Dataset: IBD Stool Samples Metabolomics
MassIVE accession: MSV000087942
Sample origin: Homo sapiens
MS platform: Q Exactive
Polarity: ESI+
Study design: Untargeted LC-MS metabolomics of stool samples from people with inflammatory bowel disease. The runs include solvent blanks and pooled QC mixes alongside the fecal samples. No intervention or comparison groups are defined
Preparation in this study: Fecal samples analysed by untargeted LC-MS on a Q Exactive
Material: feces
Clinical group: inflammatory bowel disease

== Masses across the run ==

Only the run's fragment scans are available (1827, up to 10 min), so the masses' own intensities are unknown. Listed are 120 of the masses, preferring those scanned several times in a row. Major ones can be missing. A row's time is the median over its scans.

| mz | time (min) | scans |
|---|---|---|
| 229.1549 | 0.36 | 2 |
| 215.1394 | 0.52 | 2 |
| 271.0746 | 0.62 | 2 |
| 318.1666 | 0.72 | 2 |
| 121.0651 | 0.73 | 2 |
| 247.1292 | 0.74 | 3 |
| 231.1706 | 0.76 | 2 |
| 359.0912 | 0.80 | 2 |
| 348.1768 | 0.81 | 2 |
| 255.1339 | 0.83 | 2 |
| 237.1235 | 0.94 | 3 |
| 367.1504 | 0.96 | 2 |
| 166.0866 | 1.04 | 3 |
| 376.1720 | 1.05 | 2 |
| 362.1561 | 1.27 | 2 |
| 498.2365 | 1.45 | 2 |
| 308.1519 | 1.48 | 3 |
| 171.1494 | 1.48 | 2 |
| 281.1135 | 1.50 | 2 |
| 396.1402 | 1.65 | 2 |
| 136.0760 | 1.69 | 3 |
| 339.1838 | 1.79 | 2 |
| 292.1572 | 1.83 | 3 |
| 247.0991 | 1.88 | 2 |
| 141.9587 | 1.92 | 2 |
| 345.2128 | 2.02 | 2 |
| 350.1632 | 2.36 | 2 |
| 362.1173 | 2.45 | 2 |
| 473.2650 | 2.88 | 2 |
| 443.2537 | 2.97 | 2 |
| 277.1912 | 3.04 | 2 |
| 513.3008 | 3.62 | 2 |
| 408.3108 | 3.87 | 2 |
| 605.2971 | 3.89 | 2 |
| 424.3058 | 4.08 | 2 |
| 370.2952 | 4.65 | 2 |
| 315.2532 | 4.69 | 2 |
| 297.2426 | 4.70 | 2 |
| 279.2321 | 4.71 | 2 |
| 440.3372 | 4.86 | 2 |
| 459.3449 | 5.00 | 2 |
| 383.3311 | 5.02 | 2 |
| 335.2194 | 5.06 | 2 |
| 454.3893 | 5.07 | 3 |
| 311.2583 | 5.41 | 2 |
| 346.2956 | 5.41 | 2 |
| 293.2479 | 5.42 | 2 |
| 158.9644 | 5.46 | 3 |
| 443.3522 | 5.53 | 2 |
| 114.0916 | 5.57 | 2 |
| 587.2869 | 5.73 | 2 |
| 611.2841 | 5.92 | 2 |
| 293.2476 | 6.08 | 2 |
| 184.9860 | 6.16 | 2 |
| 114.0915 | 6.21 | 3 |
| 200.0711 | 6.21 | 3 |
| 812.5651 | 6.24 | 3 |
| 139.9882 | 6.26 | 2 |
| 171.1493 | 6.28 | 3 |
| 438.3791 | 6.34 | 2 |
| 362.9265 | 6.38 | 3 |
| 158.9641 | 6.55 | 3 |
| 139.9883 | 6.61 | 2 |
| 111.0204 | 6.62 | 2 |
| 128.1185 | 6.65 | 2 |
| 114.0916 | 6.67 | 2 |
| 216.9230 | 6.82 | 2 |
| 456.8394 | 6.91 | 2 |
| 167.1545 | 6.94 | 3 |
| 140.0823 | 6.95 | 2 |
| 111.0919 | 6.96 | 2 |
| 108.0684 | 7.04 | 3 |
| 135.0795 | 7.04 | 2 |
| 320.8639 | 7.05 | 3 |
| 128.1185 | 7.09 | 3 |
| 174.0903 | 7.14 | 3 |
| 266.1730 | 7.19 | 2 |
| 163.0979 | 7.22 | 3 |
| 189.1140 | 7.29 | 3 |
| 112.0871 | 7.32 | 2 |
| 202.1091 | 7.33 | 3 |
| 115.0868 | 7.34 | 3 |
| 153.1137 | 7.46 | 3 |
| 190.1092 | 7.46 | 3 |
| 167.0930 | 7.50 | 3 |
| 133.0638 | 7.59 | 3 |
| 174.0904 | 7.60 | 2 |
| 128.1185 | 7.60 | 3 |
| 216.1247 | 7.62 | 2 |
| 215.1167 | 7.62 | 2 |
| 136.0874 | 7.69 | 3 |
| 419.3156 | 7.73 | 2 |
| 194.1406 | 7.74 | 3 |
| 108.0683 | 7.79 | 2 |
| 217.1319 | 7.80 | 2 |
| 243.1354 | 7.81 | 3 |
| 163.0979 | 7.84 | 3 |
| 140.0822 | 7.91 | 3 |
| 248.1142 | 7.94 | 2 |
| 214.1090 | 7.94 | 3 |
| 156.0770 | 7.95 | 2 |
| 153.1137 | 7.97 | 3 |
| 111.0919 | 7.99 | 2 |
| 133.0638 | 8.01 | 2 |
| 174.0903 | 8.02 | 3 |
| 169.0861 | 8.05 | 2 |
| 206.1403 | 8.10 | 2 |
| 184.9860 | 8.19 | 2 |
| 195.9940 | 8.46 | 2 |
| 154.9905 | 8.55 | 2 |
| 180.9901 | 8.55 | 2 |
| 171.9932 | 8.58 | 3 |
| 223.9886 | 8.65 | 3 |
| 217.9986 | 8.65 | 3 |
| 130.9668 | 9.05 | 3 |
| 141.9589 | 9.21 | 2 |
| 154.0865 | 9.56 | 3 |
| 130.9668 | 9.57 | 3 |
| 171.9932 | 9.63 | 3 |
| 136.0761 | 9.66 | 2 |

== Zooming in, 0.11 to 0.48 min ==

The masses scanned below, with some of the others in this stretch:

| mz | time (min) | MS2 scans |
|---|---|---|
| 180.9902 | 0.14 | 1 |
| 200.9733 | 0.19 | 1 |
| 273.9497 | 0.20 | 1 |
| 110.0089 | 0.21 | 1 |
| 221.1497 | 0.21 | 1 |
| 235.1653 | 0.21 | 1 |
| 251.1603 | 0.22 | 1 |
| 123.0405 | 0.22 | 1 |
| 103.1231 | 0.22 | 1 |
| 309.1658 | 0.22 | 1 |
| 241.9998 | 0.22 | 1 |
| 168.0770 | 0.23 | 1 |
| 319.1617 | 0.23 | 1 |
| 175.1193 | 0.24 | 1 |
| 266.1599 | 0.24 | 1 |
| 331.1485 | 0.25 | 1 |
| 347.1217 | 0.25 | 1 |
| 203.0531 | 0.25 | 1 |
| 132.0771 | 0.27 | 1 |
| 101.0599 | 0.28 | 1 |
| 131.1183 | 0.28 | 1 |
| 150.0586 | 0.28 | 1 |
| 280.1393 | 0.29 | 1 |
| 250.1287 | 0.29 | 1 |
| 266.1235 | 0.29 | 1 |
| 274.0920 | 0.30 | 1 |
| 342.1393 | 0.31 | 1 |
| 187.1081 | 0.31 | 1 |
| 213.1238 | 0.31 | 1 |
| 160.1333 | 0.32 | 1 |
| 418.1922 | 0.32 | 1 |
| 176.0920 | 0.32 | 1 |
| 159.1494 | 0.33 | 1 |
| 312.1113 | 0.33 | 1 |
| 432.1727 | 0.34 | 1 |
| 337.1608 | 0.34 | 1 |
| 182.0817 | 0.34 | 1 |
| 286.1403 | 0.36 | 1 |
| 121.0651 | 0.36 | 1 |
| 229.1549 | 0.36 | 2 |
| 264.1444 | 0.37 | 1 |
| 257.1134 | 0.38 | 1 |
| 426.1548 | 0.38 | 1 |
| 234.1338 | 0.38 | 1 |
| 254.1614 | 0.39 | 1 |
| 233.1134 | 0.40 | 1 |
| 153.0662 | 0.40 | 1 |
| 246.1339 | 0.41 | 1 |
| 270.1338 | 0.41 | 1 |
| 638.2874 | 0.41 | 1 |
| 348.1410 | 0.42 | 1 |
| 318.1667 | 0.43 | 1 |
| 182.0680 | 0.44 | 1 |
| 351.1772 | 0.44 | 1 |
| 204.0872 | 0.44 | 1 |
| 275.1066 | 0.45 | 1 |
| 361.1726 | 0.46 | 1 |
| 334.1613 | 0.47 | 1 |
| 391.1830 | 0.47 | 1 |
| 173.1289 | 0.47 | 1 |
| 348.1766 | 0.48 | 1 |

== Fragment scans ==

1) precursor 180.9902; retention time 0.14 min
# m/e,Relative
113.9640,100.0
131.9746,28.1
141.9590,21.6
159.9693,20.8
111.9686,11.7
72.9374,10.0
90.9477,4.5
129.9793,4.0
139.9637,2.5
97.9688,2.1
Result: Reads as inorganic or metal-containing ion. Estimated probability 0.80.

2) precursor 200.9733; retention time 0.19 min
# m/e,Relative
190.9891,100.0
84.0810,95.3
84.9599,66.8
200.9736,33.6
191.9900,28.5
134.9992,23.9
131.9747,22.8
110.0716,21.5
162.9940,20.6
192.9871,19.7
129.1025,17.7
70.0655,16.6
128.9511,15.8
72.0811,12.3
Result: Formula: undetermined. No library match.

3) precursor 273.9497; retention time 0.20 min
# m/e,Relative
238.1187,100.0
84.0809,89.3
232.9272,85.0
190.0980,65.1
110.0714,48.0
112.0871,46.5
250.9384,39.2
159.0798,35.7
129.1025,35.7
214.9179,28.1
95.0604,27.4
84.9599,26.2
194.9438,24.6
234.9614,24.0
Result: Reads as inorganic or metal-containing ion. A better scan would help confirm this. Estimated probability 0.78.

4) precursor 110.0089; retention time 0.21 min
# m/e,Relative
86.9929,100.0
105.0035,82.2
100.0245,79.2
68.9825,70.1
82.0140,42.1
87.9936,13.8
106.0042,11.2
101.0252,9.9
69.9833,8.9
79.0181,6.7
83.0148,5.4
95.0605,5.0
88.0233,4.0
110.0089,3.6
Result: Reads as magnesium adduct ion (MgC3H4NO2+). Estimated probability 0.96.

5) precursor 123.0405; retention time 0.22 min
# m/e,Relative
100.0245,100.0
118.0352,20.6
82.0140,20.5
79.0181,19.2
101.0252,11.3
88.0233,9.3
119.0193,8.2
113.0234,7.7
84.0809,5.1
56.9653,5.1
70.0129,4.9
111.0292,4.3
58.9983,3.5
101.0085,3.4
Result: Reads as magnesium adduct ion (MgC4H7N2O+). Estimated probability 0.87.

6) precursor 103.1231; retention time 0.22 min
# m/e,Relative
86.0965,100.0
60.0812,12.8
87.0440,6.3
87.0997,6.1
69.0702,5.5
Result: The ion is C5H15N2+. Estimated probability 1.00. Likely class: Organonitrogen compounds. Possibly formed in the source.
Peaks:
  60.0812 = C3H10N+ (C2H5N lost)
  86.0965 = C5H12N+ (NH3 lost)

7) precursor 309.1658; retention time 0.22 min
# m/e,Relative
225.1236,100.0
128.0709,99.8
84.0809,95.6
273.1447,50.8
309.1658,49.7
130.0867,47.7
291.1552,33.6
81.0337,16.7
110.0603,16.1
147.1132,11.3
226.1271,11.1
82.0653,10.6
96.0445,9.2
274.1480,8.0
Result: [M+H]+ of fructosyl-lysine (C12H24N2O7); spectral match. NC(CCCCNCC(=O)C(O)C(O)C(O)CO)C(=O)O. Class: Carboxylic acids and derivatives.
Peaks:
  81.0337 = C5H5O+
  82.0653 = C5H8N+
  84.0809 = C5H10N+
  96.0445 = C5H6NO+
  110.0603 = C6H8NO+
  128.0709 = C6H10NO2+
  130.0867 = C6H12NO2+
  147.1132 = C6H15N2O2+
  225.1236 = C11H17N2O3+
  273.1447 = C12H21N2O5+ (2 H2O lost)
  291.1552 = C12H23N2O6+ (H2O lost)
  309.1658 = C12H25N2O7+ (precursor)

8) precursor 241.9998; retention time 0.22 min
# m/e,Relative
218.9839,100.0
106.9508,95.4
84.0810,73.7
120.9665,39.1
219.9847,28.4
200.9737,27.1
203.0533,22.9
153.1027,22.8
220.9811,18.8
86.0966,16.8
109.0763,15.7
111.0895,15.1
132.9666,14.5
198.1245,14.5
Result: Reads as inorganic or metal-containing ion. A better scan would help confirm this. Estimated probability 0.78.

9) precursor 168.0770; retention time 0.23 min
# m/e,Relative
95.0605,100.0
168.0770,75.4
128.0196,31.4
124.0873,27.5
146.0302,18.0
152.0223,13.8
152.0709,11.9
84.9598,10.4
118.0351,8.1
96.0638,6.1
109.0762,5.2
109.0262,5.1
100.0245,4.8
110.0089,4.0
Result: [M+H]+ of C7H9N3O2, probably Spinacine, O=C(O)C1Cc2[nH]cnc2CN1. Estimated probability 0.81. Likely class: Carboxylic acids and derivatives.
Possible structures for C7H9N3O2 [M+H]+ (probability):
  Spinacine, O=C(O)C1Cc2[nH]cnc2CN1: 0.81
  something else: 0.19
Peaks:
  95.0605 = C5H7N2+ (C2H3NO2 lost)
  109.0762 = C6H9N2+ (CHNO2 lost)
  124.0873 = C6H10N3+ (CO2 lost)
  168.0770 = C7H10N3O2+ (precursor)

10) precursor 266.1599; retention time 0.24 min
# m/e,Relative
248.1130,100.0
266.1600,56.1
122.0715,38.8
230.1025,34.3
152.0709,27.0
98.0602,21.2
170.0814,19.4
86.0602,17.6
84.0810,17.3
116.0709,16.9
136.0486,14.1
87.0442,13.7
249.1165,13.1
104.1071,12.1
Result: The ion is C11H24NO6+. A better scan would help confirm this.

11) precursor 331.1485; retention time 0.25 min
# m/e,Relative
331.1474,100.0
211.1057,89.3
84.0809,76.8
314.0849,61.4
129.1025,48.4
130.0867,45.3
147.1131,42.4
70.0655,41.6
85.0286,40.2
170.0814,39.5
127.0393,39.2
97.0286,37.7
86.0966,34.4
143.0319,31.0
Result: Appears at about the same time as scan 7, and the two masses fit one molecule, C12H24N2O7, as [M+H]+ there and [M+Na]+ here. [M+Na]+ of C12H24N2O7, probably fructosyl-lysine, NC(CCCCNCC(=O)C(O)C(O)C(O)CO)C(=O)O. Another ion of the same compound would help confirm this. Estimated probability 0.70.
Peaks:
  70.0655 = C4H8N+
  84.0809 = C5H10N+
  85.0286 = C4H5O2+
  86.0966 = C5H12N+
  97.0286 = C5H5O2+
  127.0393 = C6H7O3+
  129.1025 = C6H13N2O+
  130.0867 = C6H12NO2+
  143.0319 = C4H8NaO4+
  147.1131 = C6H15N2O2+
  170.0814 = C8H12NO3+
  211.1057 = C8H16N2NaO3+
  331.1474 = C12H24N2NaO7+ (precursor)

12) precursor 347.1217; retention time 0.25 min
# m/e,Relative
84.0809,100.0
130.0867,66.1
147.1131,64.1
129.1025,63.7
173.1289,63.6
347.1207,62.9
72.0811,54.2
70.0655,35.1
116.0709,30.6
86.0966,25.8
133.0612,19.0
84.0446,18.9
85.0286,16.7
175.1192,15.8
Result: Comes out with scan 7, and together they fit one molecule, C12H24N2O7, as [M+H]+ there and [M+K]+ here. [M+K]+ of C12H24N2O7, probably fructosyl-lysine, NC(CCCCNCC(=O)C(O)C(O)C(O)CO)C(=O)O. Estimated probability 0.71. Likely class: Carboxylic acids and derivatives. Another ion of the same compound would help confirm this.
Peaks:
  70.0655 = C4H8N+
  72.0811 = C4H10N+
  84.0446 = C4H6NO+
  84.0809 = C5H10N+
  85.0286 = C4H5O2+
  86.0966 = C5H12N+
  116.0709 = C5H10NO2+
  129.1025 = C6H13N2O+
  130.0867 = C6H12NO2+
  133.0612 = C4H9N2O3+
  147.1131 = C6H15N2O2+
  173.1289 = C8H17N2O2+
  347.1207 = C12H24KN2O7+ (precursor)

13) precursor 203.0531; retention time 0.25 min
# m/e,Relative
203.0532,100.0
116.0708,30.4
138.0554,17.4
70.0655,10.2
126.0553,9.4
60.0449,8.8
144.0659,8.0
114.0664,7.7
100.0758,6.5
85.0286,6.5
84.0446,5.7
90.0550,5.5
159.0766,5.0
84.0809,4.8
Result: By mass alone: 138.0554 C7H8NO2+, 126.0553 C6H8NO2+, 84.0446 C4H6NO+, 60.0449 C2H6NO+. Commonly read as 84.0446 (glutamate or glutamine fragment), though other structures fit. Formula: undetermined. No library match.

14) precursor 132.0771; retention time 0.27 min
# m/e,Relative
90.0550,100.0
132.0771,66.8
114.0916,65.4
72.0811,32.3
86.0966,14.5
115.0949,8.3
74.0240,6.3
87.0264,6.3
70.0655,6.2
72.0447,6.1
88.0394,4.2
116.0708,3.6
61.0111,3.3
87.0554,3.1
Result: The ion is C4H10N3O2+. A better scan would help confirm this.

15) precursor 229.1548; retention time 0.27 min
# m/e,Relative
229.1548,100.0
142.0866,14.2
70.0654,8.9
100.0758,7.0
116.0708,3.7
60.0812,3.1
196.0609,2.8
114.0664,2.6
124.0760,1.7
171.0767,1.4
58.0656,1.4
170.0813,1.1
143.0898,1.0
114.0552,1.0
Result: [M]+ of C11H21N2O3; best candidate, uncertain: Tmap, CC(C(=O)N1CCCC1C(=O)[O-])[N+](C)(C)C. Estimated probability 0.68. Likely class: Carboxylic acids and derivatives.
Possible structures for C11H20N2O3 [M]+ (probability):
  Tmap, CC(C(=O)N1CCCC1C(=O)[O-])[N+](C)(C)C: 0.68
  something else: 0.32
Peaks:
  58.0656 = C3H8N+
  60.0812 = C3H10N+
  70.0654 = C4H8N+
  100.0758 = C5H10NO+
  114.0552 = C5H8NO2+
  116.0708 = C5H10NO2+
  124.0760 = C7H10NO+
  142.0866 = C7H12NO2+ (C4H9NO lost)
  170.0813 = C8H12NO3+ (C3H9N lost)
  171.0767 = C7H11N2O3+ (C4H10 lost)
  229.1548 = C11H21N2O3+ (precursor)

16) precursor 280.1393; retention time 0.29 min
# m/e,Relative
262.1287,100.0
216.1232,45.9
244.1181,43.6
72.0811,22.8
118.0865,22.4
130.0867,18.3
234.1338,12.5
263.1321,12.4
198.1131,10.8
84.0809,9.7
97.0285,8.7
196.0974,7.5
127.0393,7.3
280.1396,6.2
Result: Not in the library, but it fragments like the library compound (CC(C)(C)C(N)C(=O)OCC(=O)C(O)C(O)C(O)CO) offset by -14.0157 = -CH2. Ion C11H22NO7+, neutral C11H21NO7. The link is tentative.
Peaks:
  72.0811 = C4H10N+
  84.0809 = C5H10N+
  97.0285 = C5H5O2+
  118.0865 = C5H12NO2+
  130.0867 = C6H12NO2+
  196.0974 = C10H14NO3+
  198.1131 = C10H16NO3+
  216.1232 = C10H18NO4+ (CH2O2 + H2O lost)
  234.1338 = C10H20NO5+ (CH2O2 lost)
  244.1181 = C11H18NO5+ (2 H2O lost)
  262.1287 = C11H20NO6+ (H2O lost)
  280.1396 = C11H22NO7+ (precursor)

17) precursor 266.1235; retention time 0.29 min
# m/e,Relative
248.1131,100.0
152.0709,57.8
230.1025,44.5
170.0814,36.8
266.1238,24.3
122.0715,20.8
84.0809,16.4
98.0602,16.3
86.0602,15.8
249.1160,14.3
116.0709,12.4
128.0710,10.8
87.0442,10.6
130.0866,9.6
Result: Ion C10H20NO7+, likely [M+H]+ of C10H19NO7; structure open. Estimated probability 0.94.
Peaks:
  84.0809 = C5H10N+
  86.0602 = C4H8NO+
  87.0442 = C4H7O2+
  98.0602 = C5H8NO+
  116.0709 = C5H10NO2+
  128.0710 = C6H10NO2+
  130.0866 = C6H12NO2+
  152.0709 = C8H10NO2+
  170.0814 = C8H12NO3+
  230.1025 = C10H16NO5+ (2 H2O lost)
  248.1131 = C10H18NO6+ (H2O lost)
  266.1238 = C10H20NO7+ (precursor)

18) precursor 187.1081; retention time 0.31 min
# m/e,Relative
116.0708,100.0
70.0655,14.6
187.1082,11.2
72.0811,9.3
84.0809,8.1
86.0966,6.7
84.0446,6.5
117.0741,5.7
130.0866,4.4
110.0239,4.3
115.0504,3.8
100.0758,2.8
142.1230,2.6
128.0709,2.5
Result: [M+H]+ of C8H14N2O3; probably Alanyl-proline, CC(N)C(=O)N1CCCC1C(=O)O or a near isomer. Estimated probability 0.71. Likely class: Carboxylic acids and derivatives.
Peaks:
  70.0655 = C4H8N+
  72.0811 = C4H10N+
  84.0446 = C4H6NO+
  84.0809 = C5H10N+
  86.0966 = C5H12N+
  110.0239 = C5H4NO2+
  116.0708 = C5H10NO2+ (C3H5NO lost)
  130.0866 = C6H12NO2+ (C2H3NO lost)
  187.1082 = C8H15N2O3+ (precursor)

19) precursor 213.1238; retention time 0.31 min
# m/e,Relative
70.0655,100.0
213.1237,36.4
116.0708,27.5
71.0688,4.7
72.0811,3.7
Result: Tentatively Pro-Pro, O=C(O)C1CCCN1C(=O)C1CCCN1 or a related isomer (C10H16N2O3, [M+H]+). Estimated probability 0.59. Likely class: Carboxylic acids and derivatives.
Peaks:
  70.0655 = C4H8N+
  116.0708 = C5H10NO2+ (C5H7NO lost)
  213.1237 = C10H17N2O3+ (precursor)

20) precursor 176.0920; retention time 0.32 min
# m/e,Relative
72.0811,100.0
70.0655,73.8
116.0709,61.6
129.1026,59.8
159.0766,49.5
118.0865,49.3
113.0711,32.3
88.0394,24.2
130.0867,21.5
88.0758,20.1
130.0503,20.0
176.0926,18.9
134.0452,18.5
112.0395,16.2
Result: Ion C7H14NO4+, likely [M+H]+ of C7H13NO4; structure open. Estimated probability 0.95. Likely class: Carboxylic acids and derivatives.
Peaks:
  70.0655 = C4H8N+
  72.0811 = C4H10N+
  88.0394 = C3H6NO2+ (C4H8O2 lost)
  88.0758 = C4H10NO+ (C3H4O3 lost)
  112.0395 = C5H6NO2+
  116.0709 = C5H10NO2+ (C2H4O2 lost)
  118.0865 = C5H12NO2+ (C2H2O2 lost)
  130.0503 = C5H8NO3+ (C2H6O lost)
  130.0867 = C6H12NO2+ (CH2O2 lost)
  134.0452 = C4H8NO4+ (C3H6 lost)
  176.0926 = C7H14NO4+ (precursor)

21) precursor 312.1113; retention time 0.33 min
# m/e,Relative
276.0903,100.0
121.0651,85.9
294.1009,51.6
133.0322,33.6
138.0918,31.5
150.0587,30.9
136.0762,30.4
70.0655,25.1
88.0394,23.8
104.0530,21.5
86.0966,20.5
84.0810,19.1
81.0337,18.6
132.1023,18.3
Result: Mass differences fit H2O to 294.1009, 2 H2O to 276.0903, C6H10O5 to 150.0587. Formula candidates: C11H22NO7S+, score 0.69. The first would be C11H21NO7S as [M+H]+. Assuming C11H22NO7S+: fragments: 294.1009 C11H20NO6S+, 276.0903 C11H18NO5S+, 150.0587 C5H12NO2S+, 138.0918 C8H12NO+, 136.0762 C8H10NO+, 133.0322 C5H9O2S+, 132.1023 C6H14NO2+, 121.0651 C8H9O+, 104.0530 C4H10NS+, 88.0394 C3H6NO2+, 86.0966 C5H12N+, 84.0810 C5H10N+, 81.0337 C5H5O+, 70.0655 C4H8N+. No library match.

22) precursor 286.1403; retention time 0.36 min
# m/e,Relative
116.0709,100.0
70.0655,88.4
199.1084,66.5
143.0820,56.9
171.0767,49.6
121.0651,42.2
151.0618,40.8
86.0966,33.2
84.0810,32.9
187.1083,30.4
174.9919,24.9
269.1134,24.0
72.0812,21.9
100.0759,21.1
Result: Ion C12H20N3O5+, likely [M+H]+ of C12H19N3O5; structure open. Estimated probability 0.78. Likely class: Carboxylic acids and derivatives.
Possible structures (probability):
  NCC(=O)N1CC(O)CC1C(=O)N1CCCC1C(=O)O as [M+H]+: 0.05
  Ser-Thr-Pro, CC(O)C(NC(=O)C(N)CO)C(=O)N1CCCC1C(=O)O as [M+H-H2O]+: 0.04
  C=C(NC(=O)C(N)C(C)O)C(=O)N1CCCC1C(=O)O as [M+H]+ (in silico): 0.04
  something else: 0.87
Peaks:
  70.0655 = C4H8N+
  72.0812 = C4H10N+
  84.0810 = C5H10N+
  86.0966 = C5H12N+
  100.0759 = C5H10NO+
  116.0709 = C5H10NO2+
  121.0651 = C8H9O+
  143.0820 = C6H11N2O2+
  171.0767 = C7H11N2O3+
  187.1083 = C8H15N2O3+ (C4H5NO2 lost)
  199.1084 = C9H15N2O3+ (C3H5NO2 lost)
  269.1134 = C12H17N2O5+ (NH3 lost)

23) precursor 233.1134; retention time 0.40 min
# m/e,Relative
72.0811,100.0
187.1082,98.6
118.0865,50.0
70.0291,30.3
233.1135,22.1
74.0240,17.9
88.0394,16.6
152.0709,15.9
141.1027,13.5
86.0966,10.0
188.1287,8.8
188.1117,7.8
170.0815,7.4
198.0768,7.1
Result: The ion is C9H17N2O5+. Estimated probability 1.00.
Peaks:
  70.0291 = C3H4NO+
  72.0811 = C4H10N+
  74.0240 = C2H4NO2+
  86.0966 = C5H12N+
  88.0394 = C3H6NO2+
  118.0865 = C5H12NO2+
  141.1027 = C7H13N2O+ (C2H4O4 lost)
  152.0709 = C8H10NO2+
  170.0815 = C8H12NO3+ (CH5NO2 lost)
  187.1082 = C8H15N2O3+ (CH2O2 lost)
  198.0768 = C9H12NO4+ (H2O + NH3 lost)
  233.1135 = C9H17N2O5+ (precursor)

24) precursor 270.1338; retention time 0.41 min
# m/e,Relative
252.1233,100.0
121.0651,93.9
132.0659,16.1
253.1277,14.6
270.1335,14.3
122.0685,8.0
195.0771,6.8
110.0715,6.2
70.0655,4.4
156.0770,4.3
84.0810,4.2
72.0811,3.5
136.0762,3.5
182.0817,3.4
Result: Ion C13H20NO5+, likely [M+H]+ of C13H19NO5; structure open. Estimated probability 0.96.
Peaks:
  70.0655 = C4H8N+
  84.0810 = C5H10N+
  121.0651 = C8H9O+
  132.0659 = C5H10NO3+
  252.1233 = C13H18NO4+ (H2O lost)
  270.1335 = C13H20NO5+ (precursor)

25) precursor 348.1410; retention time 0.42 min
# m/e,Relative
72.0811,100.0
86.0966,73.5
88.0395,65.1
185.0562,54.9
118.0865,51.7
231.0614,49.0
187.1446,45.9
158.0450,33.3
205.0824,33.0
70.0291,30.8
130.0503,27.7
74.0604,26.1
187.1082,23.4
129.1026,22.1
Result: Ion C13H22N3O8+, likely [M+H]+ of C13H21N3O8; structure open. Estimated probability 0.97.
Possible structures for C13H21N3O8 [M+H]+ (probability):
  Asp-Asp-Val, CC(C)C(NC(=O)C(CC(=O)O)NC(=O)C(N)CC(=O)O)C(=O)O: 0.47
  something else: 0.53
Peaks:
  70.0291 = C3H4NO+
  72.0811 = C4H10N+
  74.0604 = C3H8NO+
  86.0966 = C5H12N+
  88.0395 = C3H6NO2+
  118.0865 = C5H12NO2+
  129.1026 = C6H13N2O+
  130.0503 = C5H8NO3+
  158.0450 = C6H8NO4+
  185.0562 = C7H9N2O4+
  187.1082 = C8H15N2O3+
  187.1446 = C9H19N2O2+
  205.0824 = C7H13N2O5+
  231.0614 = C8H11N2O6+

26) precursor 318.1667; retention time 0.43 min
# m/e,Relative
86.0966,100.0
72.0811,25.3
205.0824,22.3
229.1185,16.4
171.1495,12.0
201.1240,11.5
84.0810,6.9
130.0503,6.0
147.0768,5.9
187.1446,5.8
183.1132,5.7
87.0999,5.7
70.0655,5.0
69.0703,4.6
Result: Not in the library, but it fragments like Leu-Glu (CC(C)CC(N)C(=O)NC(CCC(=O)O)C(=O)O) offset by +57.0215 = +C2H3NO. That gives C13H23N3O6 ([M+H]+). The formula is firmer than the structure.
Peaks:
  69.0703 = C5H9+
  70.0655 = C4H8N+
  72.0811 = C4H10N+
  84.0810 = C5H10N+
  86.0966 = C5H12N+
  130.0503 = C5H8NO3+
  147.0768 = C5H11N2O3+
  205.0824 = C7H13N2O5+

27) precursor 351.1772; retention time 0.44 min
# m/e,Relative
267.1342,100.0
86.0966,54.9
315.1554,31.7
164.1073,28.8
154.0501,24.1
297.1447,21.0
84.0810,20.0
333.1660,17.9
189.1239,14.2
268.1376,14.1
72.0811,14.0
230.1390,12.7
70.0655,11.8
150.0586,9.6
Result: Ion C14H27N2O8+, likely [M+H]+ of C14H26N2O8; structure open. Estimated probability 0.96. Likely class: Carboxylic acids and derivatives.
Possible structures for C14H26N2O8 [M+H]+ (probability):
  CC(C)CC(NCC(=O)C(O)C(O)C(O)CO)C(=O)NCC(=O)O (in silico): 0.10
  CC(C)CC(NC(C=O)C(O)C(O)C(O)CO)C(=O)NCC(=O)O (in silico): 0.03
  something else: 0.87
Peaks:
  70.0655 = C4H8N+
  72.0811 = C4H10N+
  84.0810 = C5H10N+
  86.0966 = C5H12N+
  154.0501 = C7H8NO3+
  164.1073 = C10H14NO+
  189.1239 = C8H17N2O3+
  230.1390 = C11H20NO4+
  267.1342 = C13H19N2O4+
  297.1447 = C14H21N2O5+ (3 H2O lost)
  315.1554 = C14H23N2O6+ (2 H2O lost)
  333.1660 = C14H25N2O7+ (H2O lost)

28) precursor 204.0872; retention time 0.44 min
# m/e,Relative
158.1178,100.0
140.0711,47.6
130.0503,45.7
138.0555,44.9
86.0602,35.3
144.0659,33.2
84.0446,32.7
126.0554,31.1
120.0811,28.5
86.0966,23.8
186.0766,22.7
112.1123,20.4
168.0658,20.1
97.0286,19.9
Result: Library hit: C(CC(NC(=O)CC)C(=O)O)C(=O)O; C8H13NO5; [M+H]+.
Peaks:
  84.0446 = C4H6NO+
  86.0602 = C4H8NO+
  86.0966 = C5H12N+
  97.0286 = C5H5O2+
  126.0554 = C6H8NO2+ (C2H6O3 lost)
  130.0503 = C5H8NO3+ (C3H6O2 lost)
  138.0555 = C7H8NO2+
  140.0711 = C7H10NO2+ (CH2O2 + H2O lost)
  144.0659 = C6H10NO3+ (C2H4O2 lost)
  168.0658 = C8H10NO3+ (2 H2O lost)
  186.0766 = C8H12NO4+ (H2O lost)

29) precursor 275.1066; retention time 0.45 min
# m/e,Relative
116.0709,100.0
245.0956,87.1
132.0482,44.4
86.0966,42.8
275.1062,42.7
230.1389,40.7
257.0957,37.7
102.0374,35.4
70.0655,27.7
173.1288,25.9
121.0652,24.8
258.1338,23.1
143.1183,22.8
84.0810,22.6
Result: Ion C11H19N2O4S+, likely [M+H]+ of C11H18N2O4S; structure open. Estimated probability 0.91. Likely class: Carboxylic acids and derivatives.
Peaks:
  70.0655 = C4H8N+
  84.0810 = C5H10N+
  86.0966 = C5H12N+
  102.0374 = C4H8NS+
  116.0709 = C5H10NO2+
  121.0652 = C8H9O+
  132.0482 = C5H10NOS+
  143.1183 = C7H15N2O+
  173.1288 = C8H17N2O2+
  245.0956 = C10H17N2O3S+ (CH2O lost)
  257.0957 = C11H17N2O3S+ (H2O lost)
  275.1062 = C11H19N2O4S+ (precursor)

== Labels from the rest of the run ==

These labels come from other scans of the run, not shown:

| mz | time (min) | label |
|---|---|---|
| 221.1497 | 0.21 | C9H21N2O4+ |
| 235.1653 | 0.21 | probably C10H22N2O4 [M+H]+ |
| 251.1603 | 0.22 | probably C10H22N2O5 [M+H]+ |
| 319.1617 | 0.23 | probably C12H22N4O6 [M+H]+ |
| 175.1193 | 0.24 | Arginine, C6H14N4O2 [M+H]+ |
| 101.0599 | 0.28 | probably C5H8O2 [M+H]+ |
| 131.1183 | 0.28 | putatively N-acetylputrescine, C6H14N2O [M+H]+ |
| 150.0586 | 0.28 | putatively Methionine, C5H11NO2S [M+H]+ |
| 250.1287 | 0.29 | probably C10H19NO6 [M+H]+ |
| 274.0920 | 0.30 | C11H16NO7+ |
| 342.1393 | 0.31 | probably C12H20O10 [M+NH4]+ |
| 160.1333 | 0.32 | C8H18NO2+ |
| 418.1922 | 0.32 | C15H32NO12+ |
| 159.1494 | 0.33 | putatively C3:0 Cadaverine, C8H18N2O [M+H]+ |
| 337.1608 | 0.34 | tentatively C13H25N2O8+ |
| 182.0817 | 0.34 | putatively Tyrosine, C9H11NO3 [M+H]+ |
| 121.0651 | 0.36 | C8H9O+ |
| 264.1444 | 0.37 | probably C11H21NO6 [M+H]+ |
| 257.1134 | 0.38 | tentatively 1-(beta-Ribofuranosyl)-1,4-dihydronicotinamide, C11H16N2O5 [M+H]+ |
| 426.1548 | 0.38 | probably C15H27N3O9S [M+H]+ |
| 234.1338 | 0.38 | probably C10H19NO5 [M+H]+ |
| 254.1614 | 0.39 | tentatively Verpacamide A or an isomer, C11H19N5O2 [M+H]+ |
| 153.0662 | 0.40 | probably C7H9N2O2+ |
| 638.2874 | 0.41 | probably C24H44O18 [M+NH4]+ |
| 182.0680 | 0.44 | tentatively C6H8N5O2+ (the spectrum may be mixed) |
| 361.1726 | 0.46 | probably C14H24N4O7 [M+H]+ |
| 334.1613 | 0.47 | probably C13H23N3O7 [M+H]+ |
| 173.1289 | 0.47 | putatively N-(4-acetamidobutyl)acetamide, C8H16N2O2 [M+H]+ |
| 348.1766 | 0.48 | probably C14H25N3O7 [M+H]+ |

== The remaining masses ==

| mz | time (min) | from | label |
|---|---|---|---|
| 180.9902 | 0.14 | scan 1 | probably an inorganic or metal-containing ion |
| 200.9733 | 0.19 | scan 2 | no label |
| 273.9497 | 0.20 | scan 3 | probably an inorganic or metal-containing ion |
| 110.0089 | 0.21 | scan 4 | probably a magnesium adduct ion |
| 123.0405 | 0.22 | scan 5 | probably a magnesium adduct ion |
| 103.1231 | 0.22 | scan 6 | C5H15N2+ |
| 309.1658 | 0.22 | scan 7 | putatively fructosyl-lysine, C12H24N2O7 [M+H]+ |
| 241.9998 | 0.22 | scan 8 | probably an inorganic or metal-containing ion |
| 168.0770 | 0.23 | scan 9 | likely Spinacine, C7H9N3O2 [M+H]+ |
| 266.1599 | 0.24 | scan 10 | probably C11H24NO6+ |
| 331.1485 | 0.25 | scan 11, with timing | probably [M+Na]+ of the molecule that gives 309.1658 (putatively fructosyl-lysine) |
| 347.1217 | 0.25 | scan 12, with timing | probably [M+K]+ of the molecule that gives 309.1658 (putatively fructosyl-lysine) |
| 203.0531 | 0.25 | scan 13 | no label |
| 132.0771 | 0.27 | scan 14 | probably C4H10N3O2+ |
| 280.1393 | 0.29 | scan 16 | C11H22NO7+ |
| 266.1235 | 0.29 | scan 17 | probably C10H19NO7 [M+H]+ |
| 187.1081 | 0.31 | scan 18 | likely Alanyl-proline or an isomer, C8H14N2O3 [M+H]+ |
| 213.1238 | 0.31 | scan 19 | tentatively Pro-Pro or an isomer, C10H16N2O3 [M+H]+ |
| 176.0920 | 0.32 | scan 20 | probably C7H13NO4 [M+H]+ |
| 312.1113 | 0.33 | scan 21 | no label |
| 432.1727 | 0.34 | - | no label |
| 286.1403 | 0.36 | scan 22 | probably C12H19N3O5 [M+H]+ |
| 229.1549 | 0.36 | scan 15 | tentatively Tmap, C11H21N2O3 [M]+ |
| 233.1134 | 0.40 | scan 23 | C9H17N2O5+ |
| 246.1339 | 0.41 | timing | probably [M+H-H2O]+ of the molecule that gives 264.1444 (C11H21NO6) |
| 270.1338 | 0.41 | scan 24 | probably C13H19NO5 [M+H]+ |
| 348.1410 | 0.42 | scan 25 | probably C13H21N3O8 [M+H]+ |
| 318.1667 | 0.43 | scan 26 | probably C13H23N3O6 [M+H]+ |
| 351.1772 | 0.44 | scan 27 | probably C14H26N2O8 [M+H]+ |
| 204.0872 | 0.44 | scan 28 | putatively CCC(=O)NC(CCC(=O)O)C(=O)O, C8H13NO5 [M+H]+ |
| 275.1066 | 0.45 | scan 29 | probably C11H18N2O4S [M+H]+ |
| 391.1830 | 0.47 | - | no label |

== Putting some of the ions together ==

- At 0.22 min, 3 masses probably come from one molecule, putatively fructosyl-lysine (C12H24N2O7): 309.1658 [M+H]+, 331.1485 [M+Na]+ and 347.1217 [M+K]+.
- At 0.37 min, 2 masses probably come from one molecule, C11H21NO6: 264.1444 [M+H]+ and 246.1339 [M+H-H2O]+.